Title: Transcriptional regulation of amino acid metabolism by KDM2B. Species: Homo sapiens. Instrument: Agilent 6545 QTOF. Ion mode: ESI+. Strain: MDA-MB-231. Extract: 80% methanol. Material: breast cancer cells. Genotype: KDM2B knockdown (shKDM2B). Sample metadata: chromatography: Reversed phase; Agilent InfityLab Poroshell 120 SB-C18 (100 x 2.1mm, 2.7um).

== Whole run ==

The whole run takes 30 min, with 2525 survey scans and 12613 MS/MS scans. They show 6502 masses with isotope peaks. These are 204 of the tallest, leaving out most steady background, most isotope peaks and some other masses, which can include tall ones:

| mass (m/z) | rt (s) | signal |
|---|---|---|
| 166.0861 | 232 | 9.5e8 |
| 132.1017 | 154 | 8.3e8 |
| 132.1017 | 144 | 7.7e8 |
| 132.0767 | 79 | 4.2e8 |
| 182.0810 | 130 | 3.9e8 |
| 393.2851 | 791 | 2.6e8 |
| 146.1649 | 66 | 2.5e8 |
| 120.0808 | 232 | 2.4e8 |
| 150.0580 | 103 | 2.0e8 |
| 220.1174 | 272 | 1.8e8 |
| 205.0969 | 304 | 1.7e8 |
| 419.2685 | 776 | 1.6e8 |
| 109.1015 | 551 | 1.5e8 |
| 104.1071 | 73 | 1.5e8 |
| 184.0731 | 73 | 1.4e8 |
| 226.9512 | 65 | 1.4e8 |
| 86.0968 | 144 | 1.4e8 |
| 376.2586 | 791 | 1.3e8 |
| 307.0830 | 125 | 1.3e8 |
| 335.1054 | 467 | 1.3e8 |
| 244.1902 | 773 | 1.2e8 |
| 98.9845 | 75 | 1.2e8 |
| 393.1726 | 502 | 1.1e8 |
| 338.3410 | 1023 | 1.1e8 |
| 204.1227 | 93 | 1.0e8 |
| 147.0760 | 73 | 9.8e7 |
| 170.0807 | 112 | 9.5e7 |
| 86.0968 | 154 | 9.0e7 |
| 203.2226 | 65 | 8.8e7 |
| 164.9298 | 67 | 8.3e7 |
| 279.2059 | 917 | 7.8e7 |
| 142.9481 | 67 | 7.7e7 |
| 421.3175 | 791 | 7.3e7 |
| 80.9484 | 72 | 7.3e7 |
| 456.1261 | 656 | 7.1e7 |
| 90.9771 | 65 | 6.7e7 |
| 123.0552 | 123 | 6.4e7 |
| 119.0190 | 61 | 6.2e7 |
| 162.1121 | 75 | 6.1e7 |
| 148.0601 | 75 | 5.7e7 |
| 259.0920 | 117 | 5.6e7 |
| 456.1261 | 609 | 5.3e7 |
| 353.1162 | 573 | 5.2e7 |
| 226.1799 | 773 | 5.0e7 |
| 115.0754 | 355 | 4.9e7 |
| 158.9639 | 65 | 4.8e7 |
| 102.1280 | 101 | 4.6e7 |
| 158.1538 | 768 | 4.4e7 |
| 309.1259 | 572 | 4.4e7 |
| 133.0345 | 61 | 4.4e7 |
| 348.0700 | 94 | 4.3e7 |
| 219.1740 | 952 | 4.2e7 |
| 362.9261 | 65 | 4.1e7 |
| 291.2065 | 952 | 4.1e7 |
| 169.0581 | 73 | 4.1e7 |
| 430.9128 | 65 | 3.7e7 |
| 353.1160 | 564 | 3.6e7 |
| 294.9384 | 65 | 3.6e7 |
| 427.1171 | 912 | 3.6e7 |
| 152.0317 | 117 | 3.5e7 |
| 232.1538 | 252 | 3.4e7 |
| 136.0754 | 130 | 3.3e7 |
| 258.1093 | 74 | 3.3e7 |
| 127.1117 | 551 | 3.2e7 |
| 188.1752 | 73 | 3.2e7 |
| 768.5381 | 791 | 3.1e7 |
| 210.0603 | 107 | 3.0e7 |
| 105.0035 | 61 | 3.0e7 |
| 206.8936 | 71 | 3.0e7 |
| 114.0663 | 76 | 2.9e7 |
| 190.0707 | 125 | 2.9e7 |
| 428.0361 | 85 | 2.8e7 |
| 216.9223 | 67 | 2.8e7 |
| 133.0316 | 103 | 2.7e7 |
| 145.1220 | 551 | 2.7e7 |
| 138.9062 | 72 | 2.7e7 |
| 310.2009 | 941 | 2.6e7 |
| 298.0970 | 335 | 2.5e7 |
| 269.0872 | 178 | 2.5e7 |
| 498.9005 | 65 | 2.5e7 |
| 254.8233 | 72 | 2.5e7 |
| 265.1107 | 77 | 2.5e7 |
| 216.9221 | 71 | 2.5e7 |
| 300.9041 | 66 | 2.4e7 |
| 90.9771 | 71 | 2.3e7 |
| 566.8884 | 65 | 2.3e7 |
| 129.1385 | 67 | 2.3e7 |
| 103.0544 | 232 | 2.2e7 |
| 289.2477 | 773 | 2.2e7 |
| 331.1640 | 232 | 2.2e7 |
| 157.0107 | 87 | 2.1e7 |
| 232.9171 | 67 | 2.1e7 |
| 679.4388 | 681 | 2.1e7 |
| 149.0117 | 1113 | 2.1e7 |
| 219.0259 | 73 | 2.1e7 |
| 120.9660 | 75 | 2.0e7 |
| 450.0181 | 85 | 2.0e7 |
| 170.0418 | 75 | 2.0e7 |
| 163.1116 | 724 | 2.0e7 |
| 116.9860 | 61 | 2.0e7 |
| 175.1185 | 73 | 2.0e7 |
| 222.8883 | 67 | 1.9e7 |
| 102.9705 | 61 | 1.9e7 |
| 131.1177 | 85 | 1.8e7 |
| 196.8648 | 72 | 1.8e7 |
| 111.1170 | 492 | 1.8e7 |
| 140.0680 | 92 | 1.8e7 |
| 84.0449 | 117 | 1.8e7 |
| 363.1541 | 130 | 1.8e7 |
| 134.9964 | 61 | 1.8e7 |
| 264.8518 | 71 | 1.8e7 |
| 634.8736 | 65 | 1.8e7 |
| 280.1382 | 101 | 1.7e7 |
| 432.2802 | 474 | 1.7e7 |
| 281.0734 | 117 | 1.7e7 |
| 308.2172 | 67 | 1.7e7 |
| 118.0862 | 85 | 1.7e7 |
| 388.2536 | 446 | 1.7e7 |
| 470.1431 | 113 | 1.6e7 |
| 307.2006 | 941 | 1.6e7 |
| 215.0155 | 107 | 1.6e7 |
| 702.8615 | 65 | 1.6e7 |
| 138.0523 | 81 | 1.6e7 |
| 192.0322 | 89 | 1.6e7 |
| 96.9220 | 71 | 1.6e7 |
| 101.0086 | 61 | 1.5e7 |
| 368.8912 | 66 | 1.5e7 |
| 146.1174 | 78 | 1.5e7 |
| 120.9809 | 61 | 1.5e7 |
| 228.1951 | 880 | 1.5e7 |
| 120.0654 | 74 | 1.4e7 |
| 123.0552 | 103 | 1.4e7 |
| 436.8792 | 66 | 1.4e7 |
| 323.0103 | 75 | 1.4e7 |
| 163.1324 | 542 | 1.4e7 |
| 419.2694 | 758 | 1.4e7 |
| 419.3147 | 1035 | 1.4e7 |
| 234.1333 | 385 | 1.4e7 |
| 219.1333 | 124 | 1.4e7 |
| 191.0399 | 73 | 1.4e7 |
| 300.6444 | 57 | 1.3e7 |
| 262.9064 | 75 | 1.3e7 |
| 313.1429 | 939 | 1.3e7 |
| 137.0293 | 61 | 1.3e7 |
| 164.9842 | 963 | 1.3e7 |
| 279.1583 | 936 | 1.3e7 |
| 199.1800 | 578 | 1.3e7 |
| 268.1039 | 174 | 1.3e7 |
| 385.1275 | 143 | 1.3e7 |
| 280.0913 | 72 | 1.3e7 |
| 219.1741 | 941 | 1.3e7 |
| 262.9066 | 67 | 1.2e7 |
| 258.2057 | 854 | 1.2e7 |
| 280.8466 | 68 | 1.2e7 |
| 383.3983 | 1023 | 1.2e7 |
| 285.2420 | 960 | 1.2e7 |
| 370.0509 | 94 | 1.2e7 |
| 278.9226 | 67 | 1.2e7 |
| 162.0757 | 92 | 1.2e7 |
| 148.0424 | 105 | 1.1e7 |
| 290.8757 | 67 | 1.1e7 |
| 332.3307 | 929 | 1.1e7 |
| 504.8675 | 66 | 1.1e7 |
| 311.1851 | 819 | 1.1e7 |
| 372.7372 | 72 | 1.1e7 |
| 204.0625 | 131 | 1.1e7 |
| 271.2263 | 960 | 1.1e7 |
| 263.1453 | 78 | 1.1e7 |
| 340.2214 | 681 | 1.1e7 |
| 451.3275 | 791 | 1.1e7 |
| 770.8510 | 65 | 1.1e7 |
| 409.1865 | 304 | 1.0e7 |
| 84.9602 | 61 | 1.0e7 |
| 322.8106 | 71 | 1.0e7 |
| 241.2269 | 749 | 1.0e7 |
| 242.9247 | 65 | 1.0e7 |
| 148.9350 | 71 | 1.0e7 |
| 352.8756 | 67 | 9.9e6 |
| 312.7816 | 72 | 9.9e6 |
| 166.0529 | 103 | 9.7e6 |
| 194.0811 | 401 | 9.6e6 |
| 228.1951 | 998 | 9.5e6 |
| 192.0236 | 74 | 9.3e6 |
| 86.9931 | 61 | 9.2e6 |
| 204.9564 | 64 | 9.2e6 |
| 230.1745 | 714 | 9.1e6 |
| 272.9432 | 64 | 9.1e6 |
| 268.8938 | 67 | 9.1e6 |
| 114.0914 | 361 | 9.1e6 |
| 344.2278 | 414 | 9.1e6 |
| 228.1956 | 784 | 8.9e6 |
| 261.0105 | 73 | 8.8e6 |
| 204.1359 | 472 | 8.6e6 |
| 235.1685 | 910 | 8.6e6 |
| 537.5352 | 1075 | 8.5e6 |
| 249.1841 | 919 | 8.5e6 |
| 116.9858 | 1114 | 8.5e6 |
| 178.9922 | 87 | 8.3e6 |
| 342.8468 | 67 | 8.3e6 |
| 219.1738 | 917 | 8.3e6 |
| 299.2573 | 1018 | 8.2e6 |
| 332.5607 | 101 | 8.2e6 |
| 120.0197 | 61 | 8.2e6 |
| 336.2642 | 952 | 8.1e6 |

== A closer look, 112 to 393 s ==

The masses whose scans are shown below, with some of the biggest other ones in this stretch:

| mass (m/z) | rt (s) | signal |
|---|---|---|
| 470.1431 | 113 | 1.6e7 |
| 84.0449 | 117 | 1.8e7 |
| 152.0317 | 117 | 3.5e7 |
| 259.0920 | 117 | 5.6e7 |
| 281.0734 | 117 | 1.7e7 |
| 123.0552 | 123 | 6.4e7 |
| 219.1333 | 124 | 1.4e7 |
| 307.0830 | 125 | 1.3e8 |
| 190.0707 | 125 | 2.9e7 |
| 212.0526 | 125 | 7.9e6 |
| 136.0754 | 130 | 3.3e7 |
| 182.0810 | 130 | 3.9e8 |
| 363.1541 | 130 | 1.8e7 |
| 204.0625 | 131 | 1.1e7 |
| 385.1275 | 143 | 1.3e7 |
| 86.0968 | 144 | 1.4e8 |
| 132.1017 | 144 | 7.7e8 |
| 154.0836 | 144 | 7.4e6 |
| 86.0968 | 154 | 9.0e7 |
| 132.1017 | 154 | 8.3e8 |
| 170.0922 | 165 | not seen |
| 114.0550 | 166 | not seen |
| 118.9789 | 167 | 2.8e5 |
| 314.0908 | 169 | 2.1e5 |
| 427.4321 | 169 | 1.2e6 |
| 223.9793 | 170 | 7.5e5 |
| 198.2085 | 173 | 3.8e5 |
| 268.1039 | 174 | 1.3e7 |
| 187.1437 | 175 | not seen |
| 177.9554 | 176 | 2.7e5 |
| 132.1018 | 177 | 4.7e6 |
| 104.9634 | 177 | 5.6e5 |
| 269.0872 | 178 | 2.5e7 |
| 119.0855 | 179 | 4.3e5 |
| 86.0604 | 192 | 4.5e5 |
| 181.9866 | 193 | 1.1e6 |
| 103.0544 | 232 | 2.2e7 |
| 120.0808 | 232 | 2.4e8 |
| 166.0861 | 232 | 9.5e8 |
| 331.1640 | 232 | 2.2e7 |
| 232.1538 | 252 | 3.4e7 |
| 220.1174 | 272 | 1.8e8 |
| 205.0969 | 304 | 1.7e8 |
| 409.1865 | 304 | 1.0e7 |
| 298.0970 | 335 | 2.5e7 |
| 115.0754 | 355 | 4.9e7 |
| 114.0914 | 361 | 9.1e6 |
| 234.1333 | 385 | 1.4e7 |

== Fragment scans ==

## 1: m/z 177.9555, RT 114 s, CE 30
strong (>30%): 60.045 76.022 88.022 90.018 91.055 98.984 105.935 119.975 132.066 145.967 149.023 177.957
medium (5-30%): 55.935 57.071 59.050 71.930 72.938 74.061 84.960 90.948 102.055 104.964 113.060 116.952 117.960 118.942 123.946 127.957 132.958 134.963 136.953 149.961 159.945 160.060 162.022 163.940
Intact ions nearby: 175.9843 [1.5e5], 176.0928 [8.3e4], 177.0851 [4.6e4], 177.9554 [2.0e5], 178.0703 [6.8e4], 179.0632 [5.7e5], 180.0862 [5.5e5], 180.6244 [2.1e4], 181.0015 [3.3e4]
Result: Reads as inorganic or metal-containing ion. (p = 0.80)

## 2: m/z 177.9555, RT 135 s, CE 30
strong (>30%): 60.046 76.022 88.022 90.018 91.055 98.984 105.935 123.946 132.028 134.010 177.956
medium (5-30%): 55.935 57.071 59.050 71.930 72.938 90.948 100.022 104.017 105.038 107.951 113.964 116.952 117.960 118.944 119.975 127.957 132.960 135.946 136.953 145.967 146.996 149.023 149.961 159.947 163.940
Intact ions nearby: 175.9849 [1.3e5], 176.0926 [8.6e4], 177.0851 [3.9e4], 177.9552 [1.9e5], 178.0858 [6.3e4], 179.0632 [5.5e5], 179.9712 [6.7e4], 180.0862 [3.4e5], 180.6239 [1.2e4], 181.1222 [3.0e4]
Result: Reads as inorganic or metal-containing ion. (p = 0.80)

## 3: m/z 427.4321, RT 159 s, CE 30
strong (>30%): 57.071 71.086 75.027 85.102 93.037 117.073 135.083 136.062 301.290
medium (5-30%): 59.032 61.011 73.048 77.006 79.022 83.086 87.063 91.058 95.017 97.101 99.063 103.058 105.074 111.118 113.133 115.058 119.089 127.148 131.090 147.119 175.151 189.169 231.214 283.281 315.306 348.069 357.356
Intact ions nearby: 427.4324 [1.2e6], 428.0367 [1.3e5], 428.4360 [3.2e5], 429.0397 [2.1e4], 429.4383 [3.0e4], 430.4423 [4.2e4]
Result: Small ions: 136.062 C5H6N5+, 113.133 C8H17+, 111.118 C8H15+, 97.101 C7H13+, 85.102 C6H13+, 83.086 C6H11+, 71.086 C5H11+. Often a marker: 136.062 (protonated adenine); isomers are possible.

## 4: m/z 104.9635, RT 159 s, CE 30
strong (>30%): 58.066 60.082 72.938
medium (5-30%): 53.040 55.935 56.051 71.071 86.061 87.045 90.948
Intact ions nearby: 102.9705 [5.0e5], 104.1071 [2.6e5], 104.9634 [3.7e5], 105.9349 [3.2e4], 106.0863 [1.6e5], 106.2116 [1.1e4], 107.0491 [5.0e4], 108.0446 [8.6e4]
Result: Probably not a sample metabolite as such: iron adduct ion, FeCH5O2+. (p = 0.97)

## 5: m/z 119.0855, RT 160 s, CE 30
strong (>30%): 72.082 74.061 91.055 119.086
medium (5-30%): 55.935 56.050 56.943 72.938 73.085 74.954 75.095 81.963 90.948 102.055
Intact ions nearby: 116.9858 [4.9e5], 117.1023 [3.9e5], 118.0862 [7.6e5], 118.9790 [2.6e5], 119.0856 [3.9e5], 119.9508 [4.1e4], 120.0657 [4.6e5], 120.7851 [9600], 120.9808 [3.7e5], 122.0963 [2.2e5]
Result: Ion formula probably C9H11+. May be an in-source fragment. Some main peaks are unassigned, so the spectrum may be mixed.

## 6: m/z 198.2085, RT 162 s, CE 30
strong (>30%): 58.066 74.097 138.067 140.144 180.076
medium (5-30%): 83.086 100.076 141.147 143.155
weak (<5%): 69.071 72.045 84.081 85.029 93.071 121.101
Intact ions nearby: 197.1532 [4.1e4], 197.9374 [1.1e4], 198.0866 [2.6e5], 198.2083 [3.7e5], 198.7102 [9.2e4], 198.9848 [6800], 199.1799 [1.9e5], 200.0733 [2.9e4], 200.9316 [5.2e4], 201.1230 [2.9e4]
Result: Small ions: 143.155 C8H19N2+, 140.144 C9H18N+.

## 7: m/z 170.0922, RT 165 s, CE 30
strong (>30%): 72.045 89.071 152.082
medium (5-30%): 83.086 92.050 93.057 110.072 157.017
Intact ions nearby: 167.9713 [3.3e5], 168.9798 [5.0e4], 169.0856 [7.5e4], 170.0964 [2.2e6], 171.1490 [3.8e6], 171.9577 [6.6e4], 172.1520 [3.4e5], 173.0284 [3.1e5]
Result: Precursor loses H2O to 152.082, C2H4O2 to 110.072. Tentative formulas, best first: C7H12N3O2+ 0.85. Top candidate: [M+H]+ of C7H11N3O2. Assuming C7H12N3O2+: fragment formulas: 152.082 C7H10N3O+, 110.072 C5H8N3+, 92.050 C6H6N+, 89.071 C3H9N2O+, 83.086 C6H11+, 72.045 C3H6NO+.

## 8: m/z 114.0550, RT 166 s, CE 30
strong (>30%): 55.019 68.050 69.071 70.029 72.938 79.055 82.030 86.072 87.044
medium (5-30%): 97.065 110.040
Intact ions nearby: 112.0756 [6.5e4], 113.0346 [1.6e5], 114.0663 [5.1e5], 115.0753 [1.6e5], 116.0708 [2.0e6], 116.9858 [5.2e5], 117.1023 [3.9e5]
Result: C5H8NO2+; most likely C5H7NO2 as [M+H]+. No structure assigned.

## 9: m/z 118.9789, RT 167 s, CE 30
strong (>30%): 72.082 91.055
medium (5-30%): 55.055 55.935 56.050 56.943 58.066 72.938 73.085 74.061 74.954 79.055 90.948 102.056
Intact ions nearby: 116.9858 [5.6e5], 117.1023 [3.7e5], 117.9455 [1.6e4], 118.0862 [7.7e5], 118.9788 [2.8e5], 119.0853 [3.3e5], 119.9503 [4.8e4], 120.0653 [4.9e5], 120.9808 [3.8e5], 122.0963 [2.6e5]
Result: Reads as inorganic or metal-containing ion. This scan alone may not settle the call. (p = 0.78) The spectrum may be mixed.

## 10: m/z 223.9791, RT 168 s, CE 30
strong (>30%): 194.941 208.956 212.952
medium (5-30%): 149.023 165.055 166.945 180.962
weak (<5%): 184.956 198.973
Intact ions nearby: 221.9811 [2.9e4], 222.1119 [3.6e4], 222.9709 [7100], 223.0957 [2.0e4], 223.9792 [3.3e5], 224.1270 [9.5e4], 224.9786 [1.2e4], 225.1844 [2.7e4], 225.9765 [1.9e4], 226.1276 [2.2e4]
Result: Reads as inorganic or metal-containing ion. (p = 0.80)

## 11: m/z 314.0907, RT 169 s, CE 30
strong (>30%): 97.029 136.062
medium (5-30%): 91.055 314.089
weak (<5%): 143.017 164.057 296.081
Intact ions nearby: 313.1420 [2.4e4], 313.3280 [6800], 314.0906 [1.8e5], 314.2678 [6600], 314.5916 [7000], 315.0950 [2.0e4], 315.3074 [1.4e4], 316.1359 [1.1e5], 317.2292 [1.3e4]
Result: C11H16N5O4S+; most likely C11H15N5O4S as [M+H]+. No structure assigned. (p = 0.98). Likely class: 5'-deoxyribonucleosides.
Peak assignments:
m/z 164.057 C6H6N5O+ loss of C5H10O3S
m/z 143.017 C6H7O2S+ loss of C5H9N5O2
m/z 136.062 C5H6N5+ loss of C6H10O4S
m/z 97.029 C5H5O2+
m/z 91.055 C7H7+

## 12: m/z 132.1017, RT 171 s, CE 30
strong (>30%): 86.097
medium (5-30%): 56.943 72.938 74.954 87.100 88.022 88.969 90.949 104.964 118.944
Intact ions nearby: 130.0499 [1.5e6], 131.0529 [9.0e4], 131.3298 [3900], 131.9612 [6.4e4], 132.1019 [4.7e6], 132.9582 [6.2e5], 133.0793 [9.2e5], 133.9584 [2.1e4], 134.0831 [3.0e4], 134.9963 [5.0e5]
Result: C6H14NO2+; most likely C6H13NO2 as [M+H]+. No structure assigned. (p = 0.95). Likely class: Carboxylic acids and derivatives.
Possible structures for C6H13NO2 [M+H]+ (probability):
0.35 Leucine, CC(C)CC(N)C(=O)O
0.07 Isoleucine, CCC(C)C(N)C(=O)O
0.58 something else
Peak assignments:
m/z 86.097 C5H12N+ loss of CH2O2

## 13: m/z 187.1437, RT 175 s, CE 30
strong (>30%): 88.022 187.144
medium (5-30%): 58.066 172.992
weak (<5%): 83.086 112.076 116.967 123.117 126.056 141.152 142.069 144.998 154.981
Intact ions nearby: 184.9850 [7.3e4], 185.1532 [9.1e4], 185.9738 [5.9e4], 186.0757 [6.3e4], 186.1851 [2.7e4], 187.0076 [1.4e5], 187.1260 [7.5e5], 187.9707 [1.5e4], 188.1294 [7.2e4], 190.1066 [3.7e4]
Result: Ion formula probably C9H19N2O2+.

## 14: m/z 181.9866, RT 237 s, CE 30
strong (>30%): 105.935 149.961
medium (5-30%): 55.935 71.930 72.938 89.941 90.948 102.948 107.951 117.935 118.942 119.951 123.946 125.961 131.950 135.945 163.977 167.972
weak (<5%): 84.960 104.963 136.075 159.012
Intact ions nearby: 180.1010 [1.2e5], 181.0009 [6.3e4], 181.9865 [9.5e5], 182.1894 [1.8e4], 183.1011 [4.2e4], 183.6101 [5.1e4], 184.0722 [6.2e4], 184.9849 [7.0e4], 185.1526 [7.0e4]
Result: Reads as inorganic or metal-containing ion. (p = 0.80)

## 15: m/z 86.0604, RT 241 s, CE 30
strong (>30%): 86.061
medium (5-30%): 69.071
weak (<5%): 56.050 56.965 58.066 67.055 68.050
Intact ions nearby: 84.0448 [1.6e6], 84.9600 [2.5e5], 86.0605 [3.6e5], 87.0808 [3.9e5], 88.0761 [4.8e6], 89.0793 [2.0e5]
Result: Precursor loses H2O to 68.050, CO to 58.066, CH2O to 56.050. Small ions: 56.050 C3H6N+.

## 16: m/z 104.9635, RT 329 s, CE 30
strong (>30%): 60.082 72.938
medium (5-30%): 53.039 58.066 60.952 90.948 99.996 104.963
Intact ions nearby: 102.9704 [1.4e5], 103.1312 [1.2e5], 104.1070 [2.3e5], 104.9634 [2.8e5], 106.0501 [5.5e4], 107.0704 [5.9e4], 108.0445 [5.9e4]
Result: Probably not a sample metabolite as such: iron adduct ion, FeCH5O2+. (p = 0.97)

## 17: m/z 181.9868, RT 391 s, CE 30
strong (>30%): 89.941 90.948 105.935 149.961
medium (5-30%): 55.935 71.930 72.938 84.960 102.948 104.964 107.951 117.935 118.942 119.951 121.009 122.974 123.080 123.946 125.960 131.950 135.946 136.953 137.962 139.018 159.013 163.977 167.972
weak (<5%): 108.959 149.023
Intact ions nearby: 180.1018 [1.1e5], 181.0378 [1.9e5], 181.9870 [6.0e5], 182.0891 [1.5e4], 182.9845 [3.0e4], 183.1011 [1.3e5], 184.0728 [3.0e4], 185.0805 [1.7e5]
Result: Reads as inorganic or metal-containing ion. (p = 0.80)

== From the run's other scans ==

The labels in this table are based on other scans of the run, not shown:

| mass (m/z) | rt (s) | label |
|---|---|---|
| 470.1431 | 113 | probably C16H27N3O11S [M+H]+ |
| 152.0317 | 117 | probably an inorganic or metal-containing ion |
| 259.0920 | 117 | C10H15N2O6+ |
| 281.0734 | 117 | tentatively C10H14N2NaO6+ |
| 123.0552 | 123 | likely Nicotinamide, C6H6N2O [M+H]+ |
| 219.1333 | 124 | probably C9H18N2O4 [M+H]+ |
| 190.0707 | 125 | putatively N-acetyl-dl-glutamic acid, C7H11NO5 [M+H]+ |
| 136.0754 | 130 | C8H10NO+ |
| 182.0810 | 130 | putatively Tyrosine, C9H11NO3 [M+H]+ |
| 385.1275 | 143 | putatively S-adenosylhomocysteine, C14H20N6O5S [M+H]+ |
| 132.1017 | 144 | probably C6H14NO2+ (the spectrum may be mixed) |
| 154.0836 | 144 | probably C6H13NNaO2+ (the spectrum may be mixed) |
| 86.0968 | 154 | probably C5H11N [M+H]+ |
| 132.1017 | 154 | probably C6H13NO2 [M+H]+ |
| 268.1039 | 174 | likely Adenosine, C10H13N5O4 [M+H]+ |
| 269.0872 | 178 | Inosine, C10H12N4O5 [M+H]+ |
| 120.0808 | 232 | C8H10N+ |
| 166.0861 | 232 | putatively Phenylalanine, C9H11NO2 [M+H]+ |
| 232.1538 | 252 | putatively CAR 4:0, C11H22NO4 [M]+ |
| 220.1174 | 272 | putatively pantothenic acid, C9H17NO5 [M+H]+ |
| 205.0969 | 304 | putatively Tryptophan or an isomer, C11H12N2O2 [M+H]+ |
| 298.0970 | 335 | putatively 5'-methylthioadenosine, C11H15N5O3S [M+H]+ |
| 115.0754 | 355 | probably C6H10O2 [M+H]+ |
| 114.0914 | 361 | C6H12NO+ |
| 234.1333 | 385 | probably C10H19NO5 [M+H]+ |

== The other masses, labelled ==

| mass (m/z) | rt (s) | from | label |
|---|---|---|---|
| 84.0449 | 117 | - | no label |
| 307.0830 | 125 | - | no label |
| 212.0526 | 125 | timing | probably [M+Na]+ of the molecule that gives 190.0707 (putatively N-acetyl-dl-glutamic acid) |
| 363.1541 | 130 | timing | probably [2M+H]+ of the molecule that gives 182.0810 (putatively Tyrosine) |
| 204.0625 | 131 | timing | probably [M+Na]+ of the molecule that gives 182.0810 (putatively Tyrosine) |
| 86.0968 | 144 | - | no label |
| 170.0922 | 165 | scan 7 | no label |
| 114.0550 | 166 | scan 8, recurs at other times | probably C5H7NO2 [M+H]+ (not in the survey scan, so doubtful) (perhaps background, or a peak's tail) |
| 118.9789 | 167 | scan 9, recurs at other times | probably an inorganic or metal-containing ion (perhaps background, or a peak's tail) |
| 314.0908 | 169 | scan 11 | probably C11H15N5O4S [M+H]+ |
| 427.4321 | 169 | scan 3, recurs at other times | no label (perhaps background, or a peak's tail) |
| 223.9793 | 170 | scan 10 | probably an inorganic or metal-containing ion |
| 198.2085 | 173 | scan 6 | no label |
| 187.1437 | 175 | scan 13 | tentatively C9H19N2O2+ (not in the survey scan, so doubtful) |
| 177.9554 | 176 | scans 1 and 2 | probably an inorganic or metal-containing ion |
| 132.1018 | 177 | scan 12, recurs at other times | probably C6H13NO2 [M+H]+ (perhaps background, or a peak's tail) |
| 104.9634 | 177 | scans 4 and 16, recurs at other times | probably an iron adduct ion (perhaps background, or a peak's tail) |
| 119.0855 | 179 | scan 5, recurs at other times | tentatively C9H11+ (the spectrum may be mixed) (perhaps background, or a peak's tail) |
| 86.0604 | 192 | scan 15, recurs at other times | no label (perhaps background, or a peak's tail) |
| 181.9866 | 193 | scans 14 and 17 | probably an inorganic or metal-containing ion |
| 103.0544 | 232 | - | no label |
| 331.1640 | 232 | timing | probably [2M+H]+ of the molecule that gives 166.0861 (putatively Phenylalanine) |
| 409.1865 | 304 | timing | probably [2M+H]+ of the molecule that gives 205.0969 (putatively Tryptophan or an isomer) |

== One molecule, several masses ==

- At 125 s, 2 masses probably come from one molecule, putatively N-acetyl-dl-glutamic acid (C7H11NO5): 190.0707 [M+H]+ and 212.0526 [M+Na]+.
- At 130 s, 3 masses probably come from one molecule, putatively Tyrosine (C9H11NO3): 182.0810 [M+H]+, 204.0625 [M+Na]+ and 363.1541 [2M+H]+.
- At 232 s, 2 masses probably come from one molecule, putatively Phenylalanine (C9H11NO2): 166.0861 [M+H]+ and 331.1640 [2M+H]+.
- At 304 s, 2 masses probably come from one molecule, putatively Tryptophan or an isomer (C11H12N2O2): 205.0969 [M+H]+ and 409.1865 [2M+H]+.